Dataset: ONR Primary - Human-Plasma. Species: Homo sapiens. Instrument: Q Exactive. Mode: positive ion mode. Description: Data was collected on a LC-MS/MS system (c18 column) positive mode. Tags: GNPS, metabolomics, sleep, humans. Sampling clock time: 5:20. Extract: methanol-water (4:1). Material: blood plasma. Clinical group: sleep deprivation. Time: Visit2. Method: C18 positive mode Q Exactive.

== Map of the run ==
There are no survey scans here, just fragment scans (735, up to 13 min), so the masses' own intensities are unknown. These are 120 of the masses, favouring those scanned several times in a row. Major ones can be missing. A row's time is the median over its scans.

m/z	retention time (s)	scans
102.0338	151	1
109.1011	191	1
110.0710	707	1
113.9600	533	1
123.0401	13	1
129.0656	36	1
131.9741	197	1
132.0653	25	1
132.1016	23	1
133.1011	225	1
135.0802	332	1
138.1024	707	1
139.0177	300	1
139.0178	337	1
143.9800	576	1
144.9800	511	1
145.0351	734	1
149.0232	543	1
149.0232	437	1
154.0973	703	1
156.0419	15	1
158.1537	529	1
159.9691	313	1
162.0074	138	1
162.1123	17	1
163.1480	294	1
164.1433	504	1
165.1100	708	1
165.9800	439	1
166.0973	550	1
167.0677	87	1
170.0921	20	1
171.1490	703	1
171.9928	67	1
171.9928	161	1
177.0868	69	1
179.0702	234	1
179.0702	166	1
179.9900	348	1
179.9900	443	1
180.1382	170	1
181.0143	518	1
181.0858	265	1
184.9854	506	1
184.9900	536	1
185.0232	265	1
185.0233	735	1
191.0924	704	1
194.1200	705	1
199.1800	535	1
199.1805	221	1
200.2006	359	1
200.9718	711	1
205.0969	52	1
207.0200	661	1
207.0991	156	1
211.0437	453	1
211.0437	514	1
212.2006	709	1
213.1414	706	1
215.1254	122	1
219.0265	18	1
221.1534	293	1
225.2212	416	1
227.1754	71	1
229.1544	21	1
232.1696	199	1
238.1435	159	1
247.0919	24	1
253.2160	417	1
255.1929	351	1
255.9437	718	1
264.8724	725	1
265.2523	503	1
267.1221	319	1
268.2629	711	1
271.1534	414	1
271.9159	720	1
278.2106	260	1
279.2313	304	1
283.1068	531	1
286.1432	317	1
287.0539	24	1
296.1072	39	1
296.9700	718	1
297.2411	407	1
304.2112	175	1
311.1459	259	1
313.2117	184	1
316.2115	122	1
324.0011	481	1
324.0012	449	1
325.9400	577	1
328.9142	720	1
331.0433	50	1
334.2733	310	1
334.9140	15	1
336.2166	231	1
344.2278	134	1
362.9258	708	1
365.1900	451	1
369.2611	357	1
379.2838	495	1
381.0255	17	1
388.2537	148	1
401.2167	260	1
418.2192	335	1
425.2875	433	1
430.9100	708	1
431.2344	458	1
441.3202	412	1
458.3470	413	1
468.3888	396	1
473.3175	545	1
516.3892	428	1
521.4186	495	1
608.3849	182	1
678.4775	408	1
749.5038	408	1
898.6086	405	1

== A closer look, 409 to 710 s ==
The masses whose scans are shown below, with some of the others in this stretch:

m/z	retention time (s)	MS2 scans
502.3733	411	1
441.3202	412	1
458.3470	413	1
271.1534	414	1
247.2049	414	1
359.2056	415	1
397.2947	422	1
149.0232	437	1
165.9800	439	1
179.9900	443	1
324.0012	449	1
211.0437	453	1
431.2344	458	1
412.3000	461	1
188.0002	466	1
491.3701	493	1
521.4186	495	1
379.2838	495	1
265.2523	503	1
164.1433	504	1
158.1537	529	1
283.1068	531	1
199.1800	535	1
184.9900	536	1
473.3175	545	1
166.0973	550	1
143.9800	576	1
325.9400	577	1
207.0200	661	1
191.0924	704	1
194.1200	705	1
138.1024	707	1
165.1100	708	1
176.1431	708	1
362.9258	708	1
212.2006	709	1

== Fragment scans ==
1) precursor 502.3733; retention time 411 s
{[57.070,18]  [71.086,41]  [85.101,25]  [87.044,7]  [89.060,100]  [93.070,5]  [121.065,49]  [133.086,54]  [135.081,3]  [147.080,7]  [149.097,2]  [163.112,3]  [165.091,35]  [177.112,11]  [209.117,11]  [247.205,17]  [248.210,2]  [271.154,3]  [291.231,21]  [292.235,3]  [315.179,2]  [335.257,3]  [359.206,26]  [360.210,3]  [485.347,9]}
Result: Ion formula C27H52NO7+; adduct and structure open. Class: Benzene and substituted derivatives.

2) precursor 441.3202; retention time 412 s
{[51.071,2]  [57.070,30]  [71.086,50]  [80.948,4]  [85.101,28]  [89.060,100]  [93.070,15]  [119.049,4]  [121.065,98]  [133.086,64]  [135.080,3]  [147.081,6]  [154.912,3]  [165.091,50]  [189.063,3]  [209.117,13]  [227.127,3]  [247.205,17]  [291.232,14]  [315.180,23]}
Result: [M+H]+ of C25H44O6; a weak lead is CCCCCCCCCc1ccc(OCCOCCOCCOCCOCCO)cc1 or something close to it.
Chance of each structure for C25H44O6 [M+H]+: CCCCCCCCCc1ccc(OCCOCCOCCOCCOCCO)cc1: 0.28; CCCCCCC(C)(C)c1ccc(OCCOCCOCCOCCOCCO)cc1: 0.14; none of these: 0.58

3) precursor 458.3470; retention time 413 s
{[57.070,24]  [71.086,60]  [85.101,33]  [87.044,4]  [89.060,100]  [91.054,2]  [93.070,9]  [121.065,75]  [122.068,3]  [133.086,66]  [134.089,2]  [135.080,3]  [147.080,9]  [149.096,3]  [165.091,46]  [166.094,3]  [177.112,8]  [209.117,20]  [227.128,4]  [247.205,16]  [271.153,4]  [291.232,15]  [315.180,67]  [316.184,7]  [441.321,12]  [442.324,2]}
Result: Comes out with scan 2, and together they fit one molecule, C25H44O6, as [M+H]+ there and [M+NH4]+ here. So this ion is probably C25H48NO6+.
Chance of each structure for C25H44O6 [M+NH4]+: CCCCCCC(C)(C)c1ccc(OCCOCCOCCOCCOCCO)cc1: 0.28; CCCCCCCCCc1ccc(OCCOCCOCCOCCOCCO)cc1: 0.14; none of these: 0.58

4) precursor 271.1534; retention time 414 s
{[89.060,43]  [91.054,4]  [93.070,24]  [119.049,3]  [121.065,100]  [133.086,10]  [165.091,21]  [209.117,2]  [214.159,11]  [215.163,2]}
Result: Likely 2-[2-[2-(2-phenoxyethoxy)ethoxy]ethoxy]ethanol, OCCOCCOCCOCCOc1ccccc1 (C14H22O5, [M+H]+). Class: Phenol ethers.
Chance of each structure for C14H22O5 [M+H]+: 2-[2-[2-(2-phenoxyethoxy)ethoxy]ethoxy]ethanol, OCCOCCOCCOCCOc1ccccc1: 0.76; none of these: 0.24

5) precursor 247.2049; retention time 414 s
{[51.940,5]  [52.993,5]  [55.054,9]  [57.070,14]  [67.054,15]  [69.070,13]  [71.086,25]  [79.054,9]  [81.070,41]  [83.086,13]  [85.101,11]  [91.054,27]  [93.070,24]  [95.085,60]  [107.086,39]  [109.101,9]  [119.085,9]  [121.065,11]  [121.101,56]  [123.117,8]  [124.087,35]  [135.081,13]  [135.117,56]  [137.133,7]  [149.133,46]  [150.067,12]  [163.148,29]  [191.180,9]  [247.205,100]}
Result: Ion formula C17H27O+; adduct and structure open.

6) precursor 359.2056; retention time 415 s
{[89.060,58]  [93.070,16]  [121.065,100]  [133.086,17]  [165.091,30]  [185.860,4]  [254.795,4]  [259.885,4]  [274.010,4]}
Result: [M+H]+ of C18H30O7; best candidate, uncertain: OCCOCCOCCOCCOCCOCCOc1ccccc1. Class: Phenol ethers.
Chance of each structure for C18H30O7 [M+H]+: OCCOCCOCCOCCOCCOCCOc1ccccc1: 0.68; none of these: 0.32

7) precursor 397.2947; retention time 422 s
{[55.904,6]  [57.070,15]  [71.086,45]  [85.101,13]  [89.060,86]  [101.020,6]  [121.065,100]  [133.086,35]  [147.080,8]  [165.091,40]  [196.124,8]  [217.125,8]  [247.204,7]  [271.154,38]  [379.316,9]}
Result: Ion C23H41O5+, likely [M+H]+ of C23H40O5; structure open.
Chance of each structure for C23H40O5 [M+H]+: CCCCCCC(C)(C)c1ccc(OCCOCCOCCOCCO)cc1: 0.17; nonoxynol 4, CCCCCCCCCc1ccc(OCCOCCOCCOCCO)cc1: 0.15; none of these: 0.68

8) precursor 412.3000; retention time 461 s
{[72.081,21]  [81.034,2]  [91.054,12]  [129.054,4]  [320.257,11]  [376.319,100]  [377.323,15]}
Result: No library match. No formula scored well. Small ions: 91.054 C7H7+, 72.081 C4H10N+.

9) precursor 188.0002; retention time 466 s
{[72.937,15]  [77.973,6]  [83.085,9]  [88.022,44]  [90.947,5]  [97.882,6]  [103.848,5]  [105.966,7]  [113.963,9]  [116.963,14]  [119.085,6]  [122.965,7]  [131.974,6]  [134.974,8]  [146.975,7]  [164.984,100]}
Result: Likely inorganic or metal-containing ion.

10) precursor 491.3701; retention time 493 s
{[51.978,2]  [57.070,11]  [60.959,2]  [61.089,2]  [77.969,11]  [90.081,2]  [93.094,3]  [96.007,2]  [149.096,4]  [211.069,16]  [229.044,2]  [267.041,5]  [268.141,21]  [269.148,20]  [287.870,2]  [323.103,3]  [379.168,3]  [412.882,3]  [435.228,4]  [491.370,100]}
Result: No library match. No formula scored well. Small ions: 149.096 C10H13O+, 96.007 C4H2NO2+, 57.070 C4H9+.

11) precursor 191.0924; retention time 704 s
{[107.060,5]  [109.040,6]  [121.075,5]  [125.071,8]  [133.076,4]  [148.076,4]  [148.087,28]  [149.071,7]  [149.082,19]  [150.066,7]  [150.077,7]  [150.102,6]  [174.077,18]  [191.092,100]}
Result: Ion C9H11N4O+, likely [M+H]+ of C9H10N4O; structure open.

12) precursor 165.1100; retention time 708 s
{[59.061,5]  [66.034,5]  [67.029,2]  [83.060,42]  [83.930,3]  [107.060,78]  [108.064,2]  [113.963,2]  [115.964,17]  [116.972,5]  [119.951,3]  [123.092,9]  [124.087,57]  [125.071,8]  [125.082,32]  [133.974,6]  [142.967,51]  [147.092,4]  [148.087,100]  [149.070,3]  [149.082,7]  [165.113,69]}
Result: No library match. No formula scored well. Small ions: 83.060 C4H7N2+.

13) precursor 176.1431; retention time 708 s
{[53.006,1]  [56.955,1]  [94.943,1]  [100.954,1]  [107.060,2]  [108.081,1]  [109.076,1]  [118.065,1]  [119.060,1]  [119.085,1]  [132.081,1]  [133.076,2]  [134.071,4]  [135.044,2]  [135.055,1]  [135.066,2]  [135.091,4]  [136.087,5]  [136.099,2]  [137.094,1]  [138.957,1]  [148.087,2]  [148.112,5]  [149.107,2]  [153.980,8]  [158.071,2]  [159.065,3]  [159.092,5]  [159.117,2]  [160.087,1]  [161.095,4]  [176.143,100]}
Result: Tentative composition C12H18N+.

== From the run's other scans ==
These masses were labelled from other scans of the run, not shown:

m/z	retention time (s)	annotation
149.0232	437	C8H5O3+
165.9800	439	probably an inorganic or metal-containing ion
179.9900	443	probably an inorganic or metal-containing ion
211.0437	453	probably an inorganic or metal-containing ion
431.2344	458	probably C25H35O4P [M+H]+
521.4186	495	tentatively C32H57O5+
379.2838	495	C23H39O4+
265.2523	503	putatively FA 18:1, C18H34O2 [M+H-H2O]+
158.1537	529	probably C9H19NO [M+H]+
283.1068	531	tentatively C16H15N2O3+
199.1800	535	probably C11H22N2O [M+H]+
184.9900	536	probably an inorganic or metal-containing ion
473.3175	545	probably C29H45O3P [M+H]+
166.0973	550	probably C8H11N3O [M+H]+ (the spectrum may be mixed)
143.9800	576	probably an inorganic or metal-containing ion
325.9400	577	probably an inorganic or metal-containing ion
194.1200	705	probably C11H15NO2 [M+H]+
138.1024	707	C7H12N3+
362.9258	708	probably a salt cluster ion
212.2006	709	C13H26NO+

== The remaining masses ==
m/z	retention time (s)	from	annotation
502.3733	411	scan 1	C27H52NO7+, in a PEG-type series, so probably a contaminant
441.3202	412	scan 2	tentatively CCCCCCCCCc1ccc(OCCOCCOCCOCCOCCO)cc1 or an isomer, C25H44O6 [M+H]+, usually a lab contaminant
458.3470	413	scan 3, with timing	probably [M+NH4]+ of the molecule that gives 441.3202 (tentatively CCCCCCCCCc1ccc(OCCOCCOCCOCCOCCO)cc1 or an isomer), usually a lab contaminant
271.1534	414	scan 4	likely 2-[2-[2-(2-phenoxyethoxy)ethoxy]ethoxy]ethanol, C14H22O5 [M+H]+, usually a lab contaminant
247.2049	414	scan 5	C17H27O+
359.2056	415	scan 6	tentatively OCCOCCOCCOCCOCCOCCOc1ccccc1, C18H30O7 [M+H]+, usually a lab contaminant
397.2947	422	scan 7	probably C23H40O5 [M+H]+
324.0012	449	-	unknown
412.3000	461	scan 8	unknown
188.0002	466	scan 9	probably an inorganic or metal-containing ion
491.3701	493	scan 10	unknown
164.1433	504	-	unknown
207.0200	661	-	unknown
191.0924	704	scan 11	probably C9H10N4O [M+H]+
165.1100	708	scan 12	unknown
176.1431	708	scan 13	tentatively C12H18N+

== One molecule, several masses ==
- At 412 s, 2 masses probably come from one molecule, tentatively CCCCCCCCCc1ccc(OCCOCCOCCOCCOCCO)cc1 or an isomer (C25H44O6), usually a lab contaminant: 441.3202 [M+H]+ and 458.3470 [M+NH4]+.